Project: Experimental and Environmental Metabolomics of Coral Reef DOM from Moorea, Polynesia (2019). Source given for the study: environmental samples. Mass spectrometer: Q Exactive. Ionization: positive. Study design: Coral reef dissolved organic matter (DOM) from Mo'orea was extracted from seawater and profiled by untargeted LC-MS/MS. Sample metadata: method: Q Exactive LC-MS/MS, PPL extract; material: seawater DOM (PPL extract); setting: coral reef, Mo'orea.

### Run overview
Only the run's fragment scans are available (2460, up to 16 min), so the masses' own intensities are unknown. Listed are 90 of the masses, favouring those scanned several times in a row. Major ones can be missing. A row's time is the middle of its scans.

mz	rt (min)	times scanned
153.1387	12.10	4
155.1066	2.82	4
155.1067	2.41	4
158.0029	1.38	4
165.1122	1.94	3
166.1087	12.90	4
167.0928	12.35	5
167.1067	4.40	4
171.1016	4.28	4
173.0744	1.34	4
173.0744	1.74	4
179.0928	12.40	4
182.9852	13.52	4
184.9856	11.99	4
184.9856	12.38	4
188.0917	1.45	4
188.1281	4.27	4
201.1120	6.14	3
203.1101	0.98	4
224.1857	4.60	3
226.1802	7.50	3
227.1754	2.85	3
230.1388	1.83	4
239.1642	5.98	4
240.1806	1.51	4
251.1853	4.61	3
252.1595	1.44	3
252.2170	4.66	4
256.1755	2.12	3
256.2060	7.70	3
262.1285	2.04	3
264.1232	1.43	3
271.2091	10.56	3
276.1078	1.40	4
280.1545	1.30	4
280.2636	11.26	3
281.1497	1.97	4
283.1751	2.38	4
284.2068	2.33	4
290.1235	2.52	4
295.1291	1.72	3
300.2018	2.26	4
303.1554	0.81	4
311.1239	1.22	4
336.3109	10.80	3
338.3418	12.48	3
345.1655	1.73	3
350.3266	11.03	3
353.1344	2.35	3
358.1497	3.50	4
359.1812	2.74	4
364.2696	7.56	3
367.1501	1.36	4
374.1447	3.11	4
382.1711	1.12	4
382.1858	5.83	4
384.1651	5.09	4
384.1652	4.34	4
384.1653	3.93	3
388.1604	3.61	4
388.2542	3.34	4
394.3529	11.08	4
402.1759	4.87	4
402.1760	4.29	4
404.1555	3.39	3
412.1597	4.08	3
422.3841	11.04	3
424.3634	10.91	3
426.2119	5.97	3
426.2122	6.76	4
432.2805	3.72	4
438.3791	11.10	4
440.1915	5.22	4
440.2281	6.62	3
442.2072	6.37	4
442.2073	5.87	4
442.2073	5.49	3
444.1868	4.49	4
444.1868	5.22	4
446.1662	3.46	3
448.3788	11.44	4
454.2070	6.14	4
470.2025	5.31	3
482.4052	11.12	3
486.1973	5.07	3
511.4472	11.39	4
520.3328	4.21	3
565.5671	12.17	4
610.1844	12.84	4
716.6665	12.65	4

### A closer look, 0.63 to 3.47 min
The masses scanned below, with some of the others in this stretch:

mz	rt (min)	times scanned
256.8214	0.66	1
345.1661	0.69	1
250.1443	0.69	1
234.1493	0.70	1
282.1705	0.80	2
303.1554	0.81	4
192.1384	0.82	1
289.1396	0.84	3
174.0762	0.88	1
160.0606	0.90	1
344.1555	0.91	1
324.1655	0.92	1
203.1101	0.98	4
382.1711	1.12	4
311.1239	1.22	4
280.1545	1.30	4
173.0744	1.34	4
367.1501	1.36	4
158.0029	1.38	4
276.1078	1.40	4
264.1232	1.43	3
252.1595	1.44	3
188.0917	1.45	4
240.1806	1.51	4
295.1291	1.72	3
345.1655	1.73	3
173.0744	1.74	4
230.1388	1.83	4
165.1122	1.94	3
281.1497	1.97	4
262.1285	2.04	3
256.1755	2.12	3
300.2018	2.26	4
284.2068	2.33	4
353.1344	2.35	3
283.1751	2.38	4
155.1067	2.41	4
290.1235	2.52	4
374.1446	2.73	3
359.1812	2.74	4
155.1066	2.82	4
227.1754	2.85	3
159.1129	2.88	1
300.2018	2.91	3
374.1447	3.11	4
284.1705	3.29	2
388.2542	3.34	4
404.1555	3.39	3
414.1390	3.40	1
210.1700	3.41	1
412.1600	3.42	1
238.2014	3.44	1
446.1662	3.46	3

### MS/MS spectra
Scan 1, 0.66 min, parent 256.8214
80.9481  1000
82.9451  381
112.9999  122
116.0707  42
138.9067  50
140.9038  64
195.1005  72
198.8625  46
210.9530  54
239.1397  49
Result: Reads as inorganic or metal-containing ion. This scan alone may not settle the call. Estimated probability 0.78.

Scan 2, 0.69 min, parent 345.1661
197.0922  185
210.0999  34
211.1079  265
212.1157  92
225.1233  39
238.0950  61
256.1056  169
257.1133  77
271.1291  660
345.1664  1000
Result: C15H25N2O7+; most likely C15H24N2O7 as [M+H]+. No structure assigned. Estimated probability 0.88.
Annotated peaks: 197.0922: C9H13N2O3+ | 211.1079: C10H15N2O3+ | 212.1157: C10H16N2O3+• | 225.1233: C11H17N2O3+ | 256.1056: C11H16N2O5+• | 257.1133: C11H17N2O5+ (C4H8O2 lost) | 271.1291: C12H19N2O5+ (C3H6O2 lost) | 345.1664: precursor

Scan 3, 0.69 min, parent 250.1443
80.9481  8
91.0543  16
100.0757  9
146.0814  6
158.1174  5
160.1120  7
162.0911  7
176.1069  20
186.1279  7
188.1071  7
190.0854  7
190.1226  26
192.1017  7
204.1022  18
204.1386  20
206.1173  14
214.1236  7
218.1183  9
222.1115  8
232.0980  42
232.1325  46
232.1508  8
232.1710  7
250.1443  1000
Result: Ion formula C14H20NO3+; adduct and structure open. Estimated probability 1.00.
Annotated peaks: 91.0543: C7H7+ | 100.0757: C5H10NO+ | 146.0814: C6H12NO3+ | 158.1174: C8H16NO2+ (C6H4O lost) | 160.1120: C11H14N+ (C3H6O3 lost) | 162.0911: C10H12NO+ (C4H8O2 lost) | 176.1069: C11H14NO+ (C3H6O2 lost) | 186.1279: C13H16N+ (CH2O2 + H2O lost) | 188.1071: C12H14NO+ (C2H6O2 lost) | 190.0854: C11H12NO2+ (C3H8O lost) | 190.1226: C12H16NO+ (C2H4O2 lost) | 192.1017: C11H14NO2+ (C3H6O lost) | 204.1022: C12H14NO2+ (C2H6O lost) | 204.1386: C13H18NO+ (CH2O2 lost) | 206.1173: C12H16NO2+ (C2H4O lost) | 214.1236: C14H16NO+ (2 H2O lost) | 218.1183: C13H16NO2+ (CH4O lost) | 232.1325: C14H18NO2+ (H2O lost) | 250.1443: precursor

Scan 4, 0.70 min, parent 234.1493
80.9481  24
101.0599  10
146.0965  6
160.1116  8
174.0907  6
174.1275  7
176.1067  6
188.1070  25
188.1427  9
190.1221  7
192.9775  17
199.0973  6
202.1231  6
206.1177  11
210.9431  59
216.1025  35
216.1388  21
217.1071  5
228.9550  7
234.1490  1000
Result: Ion formula C14H20NO2+; adduct and structure open. This scan alone may not settle the call.

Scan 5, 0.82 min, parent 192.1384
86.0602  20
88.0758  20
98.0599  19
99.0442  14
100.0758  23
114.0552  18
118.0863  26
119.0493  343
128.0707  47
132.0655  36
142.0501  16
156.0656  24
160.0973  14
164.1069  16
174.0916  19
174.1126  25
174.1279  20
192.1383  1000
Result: Ion formula C12H18NO+; adduct and structure open. Estimated probability 1.00.
Annotated peaks: 86.0602: C4H8NO+ | 88.0758: C4H10NO+ | 98.0599: C5H8NO+ (C7H10 lost) | 100.0758: C5H10NO+ (C7H8 lost) | 119.0493: C8H7O+ (C4H11N lost) | 164.1069: C10H14NO+ (C2H4 lost) | 174.1279: C12H16N+ (H2O lost) | 192.1383: precursor

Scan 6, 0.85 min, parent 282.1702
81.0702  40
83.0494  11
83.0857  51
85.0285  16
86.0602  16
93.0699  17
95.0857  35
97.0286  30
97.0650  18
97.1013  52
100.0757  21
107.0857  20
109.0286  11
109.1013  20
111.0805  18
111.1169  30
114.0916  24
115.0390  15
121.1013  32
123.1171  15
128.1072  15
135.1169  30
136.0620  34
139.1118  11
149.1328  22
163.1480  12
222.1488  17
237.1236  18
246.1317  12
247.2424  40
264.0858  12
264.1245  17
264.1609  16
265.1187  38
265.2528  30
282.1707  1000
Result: Ion formula C15H24NO4+; adduct and structure open. Estimated probability 0.99.
Annotated peaks: 81.0702: C6H9+ | 83.0494: C5H7O+ | 83.0857: C6H11+ | 85.0285: C4H5O2+ | 86.0602: C4H8NO+ | 93.0699: C7H9+ | 95.0857: C7H11+ | 97.0286: C5H5O2+ | 97.0650: C6H9O+ | 97.1013: C7H13+ | 100.0757: C5H10NO+ | 107.0857: C8H11+ | 109.0286: C6H5O2+ | 109.1013: C8H13+ | 111.0805: C7H11O+ | 111.1169: C8H15+ | 114.0916: C6H12NO+ | 115.0390: C5H7O3+ | 121.1013: C9H13+ | 123.1171: C9H15+ | 128.1072: C7H14NO+ | 135.1169: C10H15+ | 139.1118: C9H15O+ | 149.1328: C11H17+ | 163.1480: C12H19+ | 222.1488: C13H20NO2+ (C2H4O2 lost) | 282.1707: precursor

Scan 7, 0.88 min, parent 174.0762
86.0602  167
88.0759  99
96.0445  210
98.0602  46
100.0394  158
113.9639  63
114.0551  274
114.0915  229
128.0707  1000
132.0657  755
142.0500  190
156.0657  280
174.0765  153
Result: C7H12NO4+; most likely C7H11NO4 as [M+H]+. No structure assigned. Estimated probability 0.98.
Annotated peaks: 86.0602: C4H8NO+ (C3H4O3 lost) | 88.0759: C4H10NO+ (C3H2O3 lost) | 96.0445: C5H6NO+ (C2H6O3 lost) | 98.0602: C5H8NO+ (C2H4O3 lost) | 100.0394: C4H6NO2+ (C3H6O2 lost) | 114.0551: C5H8NO2+ (C2H4O2 lost) | 128.0707: C6H10NO2+ (CH2O2 lost) | 132.0657: C5H10NO3+ (C2H2O lost) | 142.0500: C6H8NO3+ (CH4O lost) | 156.0657: C7H10NO3+ (H2O lost) | 174.0765: precursor

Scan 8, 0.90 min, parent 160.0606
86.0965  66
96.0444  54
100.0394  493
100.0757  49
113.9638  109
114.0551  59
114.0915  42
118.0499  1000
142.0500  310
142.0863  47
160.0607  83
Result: C6H10NO4+; most likely C6H9NO4 as [M+H]+. No structure assigned. Estimated probability 0.89.
Annotated peaks: 96.0444: C5H6NO+ (CH2O2 + H2O lost) | 100.0394: C4H6NO2+ (C2H4O2 lost) | 114.0551: C5H8NO2+ (CH2O2 lost) | 118.0499: C4H8NO3+ (C2H2O lost) | 142.0500: C6H8NO3+ (H2O lost) | 160.0607: precursor

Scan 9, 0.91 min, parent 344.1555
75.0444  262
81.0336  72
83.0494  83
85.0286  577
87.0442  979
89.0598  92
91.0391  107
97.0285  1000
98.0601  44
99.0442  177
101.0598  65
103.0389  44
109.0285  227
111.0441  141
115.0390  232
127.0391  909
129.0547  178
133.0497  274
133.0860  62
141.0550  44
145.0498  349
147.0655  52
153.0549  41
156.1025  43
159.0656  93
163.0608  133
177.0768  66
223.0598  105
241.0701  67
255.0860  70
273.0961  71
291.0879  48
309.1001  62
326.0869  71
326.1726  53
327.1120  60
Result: C12H26NO10+; most likely C12H22O10 as [M+NH4]+. No structure assigned. Estimated probability 0.99.
Annotated peaks: 75.0444: C3H7O2+ | 81.0336: C5H5O+ | 83.0494: C5H7O+ | 85.0286: C4H5O2+ | 87.0442: C4H7O2+ | 89.0598: C4H9O2+ | 91.0391: C3H7O3+ | 97.0285: C5H5O2+ | 99.0442: C5H7O2+ | 101.0598: C5H9O2+ | 103.0389: C4H7O3+ | 109.0285: C6H5O2+ | 111.0441: C6H7O2+ | 115.0390: C5H7O3+ | 127.0391: C6H7O3+ | 129.0547: C6H9O3+ | 133.0497: C5H9O4+ | 133.0860: C6H13O3+ | 141.0550: C7H9O3+ | 145.0498: C6H9O4+ | 147.0655: C6H11O4+ | 153.0549: C8H9O3+ | 156.1025: C8H14NO2+ | 159.0656: C7H11O4+ | 163.0608: C6H11O5+ | 177.0768: C7H13O5+ | 241.0701: C11H13O6+ | 255.0860: C12H15O6+ | 273.0961: C12H17O7+

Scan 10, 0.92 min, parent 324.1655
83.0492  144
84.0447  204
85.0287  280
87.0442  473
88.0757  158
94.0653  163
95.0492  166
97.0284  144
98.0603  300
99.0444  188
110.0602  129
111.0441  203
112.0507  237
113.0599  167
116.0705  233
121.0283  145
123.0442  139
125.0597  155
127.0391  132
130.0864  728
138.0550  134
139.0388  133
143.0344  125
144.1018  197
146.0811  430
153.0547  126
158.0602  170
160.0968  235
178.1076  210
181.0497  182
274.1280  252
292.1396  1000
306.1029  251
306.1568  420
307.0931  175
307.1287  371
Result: Best ion formula, uncertain: C13H26NO8+. Estimated probability 0.89.
Annotated peaks: 83.0492: C5H7O+ | 84.0447: C4H6NO+ | 85.0287: C4H5O2+ | 87.0442: C4H7O2+ | 88.0757: C4H10NO+ | 94.0653: C6H8N+ | 95.0492: C6H7O+ | 97.0284: C5H5O2+ | 98.0603: C5H8NO+ | 99.0444: C5H7O2+ | 110.0602: C6H8NO+ | 111.0441: C6H7O2+ | 113.0599: C6H9O2+ | 116.0705: C5H10NO2+ | 121.0283: C7H5O2+ | 123.0442: C7H7O2+ | 125.0597: C7H9O2+ | 127.0391: C6H7O3+ | 130.0864: C6H12NO2+ | 138.0550: C7H8NO2+ | 139.0388: C7H7O3+ | 143.0344: C6H7O4+ | 144.1018: C7H14NO2+ | 146.0811: C6H12NO3+ | 153.0547: C8H9O3+ | 158.0602: C10H8NO+ | 160.0968: C7H14NO3+ | 178.1076: C7H16NO4+ | 274.1280: C12H20NO6+ | 292.1396: C12H22NO7+ (CH4O lost)

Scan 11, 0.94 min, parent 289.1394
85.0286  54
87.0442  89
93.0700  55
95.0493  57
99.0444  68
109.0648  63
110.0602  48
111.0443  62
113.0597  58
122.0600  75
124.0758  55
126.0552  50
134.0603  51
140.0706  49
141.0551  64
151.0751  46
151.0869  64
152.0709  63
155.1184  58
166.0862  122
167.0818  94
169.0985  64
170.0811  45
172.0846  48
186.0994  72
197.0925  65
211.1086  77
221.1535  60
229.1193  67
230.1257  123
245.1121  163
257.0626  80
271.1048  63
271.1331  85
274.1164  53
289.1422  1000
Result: Precursor loses C2H4O2 to 229.1193. Low-mass fragments fit 170.0811 C8H12NO3+, 167.0818 C8H11N2O2+, 155.1184 C8H15N2O+, 152.0709 C8H10NO2+, 151.0869 C8H11N2O+, 141.0551 C7H9O3+, 140.0706 C7H10NO2+, 126.0552 C6H8NO2+, 124.0758 C7H10NO+, 122.0600 C7H8NO+, 113.0597 C6H9O2+, 111.0443 C6H7O2+, 110.0602 C6H8NO+, 109.0648 C7H9O+, 99.0444 C5H7O2+, 95.0493 C6H7O+, 93.0700 C7H9+, 87.0442 C4H7O2+, 85.0286 C4H5O2+. No formula scored well. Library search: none.

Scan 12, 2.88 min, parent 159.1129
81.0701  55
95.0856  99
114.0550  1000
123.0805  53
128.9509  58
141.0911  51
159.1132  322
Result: C7H15N2O2+; most likely C7H14N2O2 as [M+H]+. No structure assigned. Estimated probability 0.83.
Annotated peaks: 81.0701: C6H9+ (CH6N2O2 lost) | 114.0550: C5H8NO2+ (C2H7N lost) | 159.1132: precursor

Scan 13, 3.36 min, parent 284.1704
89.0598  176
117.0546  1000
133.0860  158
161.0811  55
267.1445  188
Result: [M+NH4]+ of C11H22O7; best candidate, uncertain: COC(=O)COCCOCCOCCOCCO. Estimated probability 0.69. Likely class: Carboxylic acids and derivatives.
Annotated peaks: 89.0598: C4H9O2+ | 117.0546: C5H9O3+ | 133.0860: C6H13O3+ | 267.1445: C11H23O7+ (NH3 lost)
Candidates for C11H22O7 [M+NH4]+, with the chance of each: COC(=O)COCCOCCOCCOCCO, p=0.69 | something else, p=0.31

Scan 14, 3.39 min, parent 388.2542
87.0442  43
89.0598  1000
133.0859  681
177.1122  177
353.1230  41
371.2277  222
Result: [M+NH4]+ of C16H34O9, probably Octaethylene glycol, OCCOCCOCCOCCOCCOCCOCCOCCO. Estimated probability 0.90.
Annotated peaks: 87.0442: C4H7O2+ | 89.0598: C4H9O2+ (*CCOCCO) | 133.0859: C6H13O3+ (*CCOCCOCCO) | 177.1122: C8H17O4+ (*CCOCCOCCOCCO) | 371.2277: C16H35O9+ (NH3 lost)
Candidates for C16H34O9 [M+NH4]+, with the chance of each: Octaethylene glycol, OCCOCCOCCOCCOCCOCCOCCOCCO, p=0.90 | something else, p=0.10

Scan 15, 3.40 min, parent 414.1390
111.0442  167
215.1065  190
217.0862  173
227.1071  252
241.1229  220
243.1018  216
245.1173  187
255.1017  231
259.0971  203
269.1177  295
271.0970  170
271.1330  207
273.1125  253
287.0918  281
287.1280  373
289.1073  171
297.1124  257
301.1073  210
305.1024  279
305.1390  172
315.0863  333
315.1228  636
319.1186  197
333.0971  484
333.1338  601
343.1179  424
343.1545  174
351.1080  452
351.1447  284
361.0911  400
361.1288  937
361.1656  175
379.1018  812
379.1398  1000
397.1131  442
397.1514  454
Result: C18H24NO10+; most likely C18H20O10 as [M+NH4]+. No structure assigned. Estimated probability 0.92.
Annotated peaks: 111.0442: C6H7O2+ | 215.1065: C14H15O2+ | 217.0862: C13H13O3+ | 227.1071: C15H15O2+ | 241.1229: C16H17O2+ | 243.1018: C15H15O3+ | 245.1173: C15H17O3+ | 255.1017: C16H15O3+ | 259.0971: C15H15O4+ | 269.1177: C17H17O3+ | 271.0970: C16H15O4+ | 271.1330: C17H19O3+ | 273.1125: C16H17O4+ | 287.0918: C16H15O5+ | 287.1280: C17H19O4+ | 289.1073: C16H17O5+ | 301.1073: C17H17O5+ | 305.1024: C16H17O6+ | 305.1390: C17H21O5+ | 315.0863: C17H15O6+ | 319.1186: C17H19O6+ (CH5NO4 lost) | 333.0971: C17H17O7+ | 351.1080: C17H19O8+ (CH5NO2 lost) | 361.0911: C18H17O8+ (2 H2O + NH3 lost) | 379.1018: C18H19O9+ (H2O + NH3 lost) | 397.1131: C18H21O10+ (NH3 lost)

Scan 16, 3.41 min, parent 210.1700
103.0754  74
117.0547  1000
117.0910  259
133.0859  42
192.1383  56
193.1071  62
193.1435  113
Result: C9H24NO4+; most likely C9H20O4 as [M+NH4]+. No structure assigned. Much of the strong signal is not assigned to this ion.

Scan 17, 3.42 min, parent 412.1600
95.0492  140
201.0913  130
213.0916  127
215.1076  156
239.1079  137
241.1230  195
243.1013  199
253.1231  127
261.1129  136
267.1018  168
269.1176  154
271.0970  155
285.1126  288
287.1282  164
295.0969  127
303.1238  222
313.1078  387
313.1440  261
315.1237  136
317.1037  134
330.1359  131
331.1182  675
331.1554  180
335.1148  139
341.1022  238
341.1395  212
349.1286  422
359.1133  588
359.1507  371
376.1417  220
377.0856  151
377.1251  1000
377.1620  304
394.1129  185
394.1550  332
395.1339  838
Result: C19H26NO9+; most likely C19H22O9 as [M+NH4]+. No structure assigned. Estimated probability 0.89.
Annotated peaks: 95.0492: C6H7O+ | 201.0913: C13H13O2+ | 213.0916: C14H13O2+ | 215.1076: C14H15O2+ | 241.1230: C16H17O2+ | 243.1013: C15H15O3+ | 253.1231: C17H17O2+ | 261.1129: C15H17O4+ | 267.1018: C17H15O3+ | 269.1176: C17H17O3+ | 271.0970: C16H15O4+ | 285.1126: C17H17O4+ | 287.1282: C17H19O4+ | 295.0969: C18H15O4+ | 303.1238: C17H19O5+ | 313.1078: C18H17O5+ | 315.1237: C18H19O5+ | 331.1182: C18H19O6+ | 341.1022: C19H17O6+ | 349.1286: C18H21O7+ (CH5NO2 lost) | 359.1133: C19H19O7+ (2 H2O + NH3 lost) | 395.1339: C19H23O9+ (NH3 lost)

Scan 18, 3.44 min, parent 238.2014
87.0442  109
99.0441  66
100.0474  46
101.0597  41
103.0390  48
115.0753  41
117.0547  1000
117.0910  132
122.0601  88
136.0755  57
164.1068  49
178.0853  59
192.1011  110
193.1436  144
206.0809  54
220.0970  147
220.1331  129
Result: C11H28NO4+; most likely C11H24O4 as [M+NH4]+. No structure assigned. This scan alone may not settle the call. Estimated probability 0.76.
Annotated peaks: 87.0442: C4H7O2+ | 99.0441: C5H7O2+ | 101.0597: C5H9O2+ | 103.0390: C4H7O3+ | 115.0753: C6H11O2+ | 117.0547: C5H9O3+ | 117.0910: C6H13O2+ | 193.1436: C9H21O4+ (C2H7N lost)

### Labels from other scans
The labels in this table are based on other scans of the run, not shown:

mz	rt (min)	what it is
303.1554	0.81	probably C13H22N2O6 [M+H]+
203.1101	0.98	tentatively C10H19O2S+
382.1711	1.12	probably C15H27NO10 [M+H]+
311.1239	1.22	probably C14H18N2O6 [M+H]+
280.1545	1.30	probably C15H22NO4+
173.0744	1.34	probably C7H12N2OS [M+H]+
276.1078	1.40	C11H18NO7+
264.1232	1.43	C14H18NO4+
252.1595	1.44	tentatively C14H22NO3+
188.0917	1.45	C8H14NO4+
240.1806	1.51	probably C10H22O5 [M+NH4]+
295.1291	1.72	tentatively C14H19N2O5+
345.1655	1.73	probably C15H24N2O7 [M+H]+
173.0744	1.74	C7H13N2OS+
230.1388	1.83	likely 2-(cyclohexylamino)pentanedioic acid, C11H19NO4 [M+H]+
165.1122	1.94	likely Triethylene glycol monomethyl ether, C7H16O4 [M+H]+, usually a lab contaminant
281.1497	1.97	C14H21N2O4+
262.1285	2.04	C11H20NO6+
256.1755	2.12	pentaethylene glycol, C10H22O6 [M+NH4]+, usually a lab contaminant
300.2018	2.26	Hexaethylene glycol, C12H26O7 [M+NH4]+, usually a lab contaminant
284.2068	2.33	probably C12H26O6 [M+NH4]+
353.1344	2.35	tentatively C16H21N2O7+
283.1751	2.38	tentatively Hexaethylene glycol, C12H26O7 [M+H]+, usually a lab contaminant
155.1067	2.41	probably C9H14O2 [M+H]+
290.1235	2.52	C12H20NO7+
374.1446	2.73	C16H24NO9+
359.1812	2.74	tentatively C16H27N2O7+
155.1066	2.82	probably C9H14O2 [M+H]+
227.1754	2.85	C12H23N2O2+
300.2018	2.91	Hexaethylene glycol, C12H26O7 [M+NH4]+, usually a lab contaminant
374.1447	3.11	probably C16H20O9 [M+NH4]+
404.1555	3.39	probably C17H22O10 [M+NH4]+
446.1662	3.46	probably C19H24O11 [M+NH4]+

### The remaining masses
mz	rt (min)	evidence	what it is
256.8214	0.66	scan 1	probably an inorganic or metal-containing ion
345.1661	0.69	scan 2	probably C15H24N2O7 [M+H]+
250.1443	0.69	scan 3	C14H20NO3+
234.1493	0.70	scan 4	probably C14H20NO2+
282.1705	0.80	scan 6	C15H24NO4+
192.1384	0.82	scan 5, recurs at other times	C12H18NO+ (perhaps background, or a peak's tail)
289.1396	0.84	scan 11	unknown
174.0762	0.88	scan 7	probably C7H11NO4 [M+H]+
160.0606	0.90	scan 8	probably C6H9NO4 [M+H]+
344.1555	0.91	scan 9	probably C12H22O10 [M+NH4]+
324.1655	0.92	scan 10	tentatively C13H26NO8+
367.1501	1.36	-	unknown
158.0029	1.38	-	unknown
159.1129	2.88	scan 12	probably C7H14N2O2 [M+H]+
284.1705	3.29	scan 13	tentatively COC(=O)COCCOCCOCCOCCO, C11H22O7 [M+NH4]+, usually a lab contaminant
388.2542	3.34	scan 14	likely Octaethylene glycol, C16H34O9 [M+NH4]+, usually a lab contaminant
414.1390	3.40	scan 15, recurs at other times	probably C18H20O10 [M+NH4]+ (perhaps background, or a peak's tail)
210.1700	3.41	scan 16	probably C9H20O4 [M+NH4]+ (the spectrum may be mixed)
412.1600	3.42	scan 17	probably C19H22O9 [M+NH4]+
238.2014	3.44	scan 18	probably C11H24O4 [M+NH4]+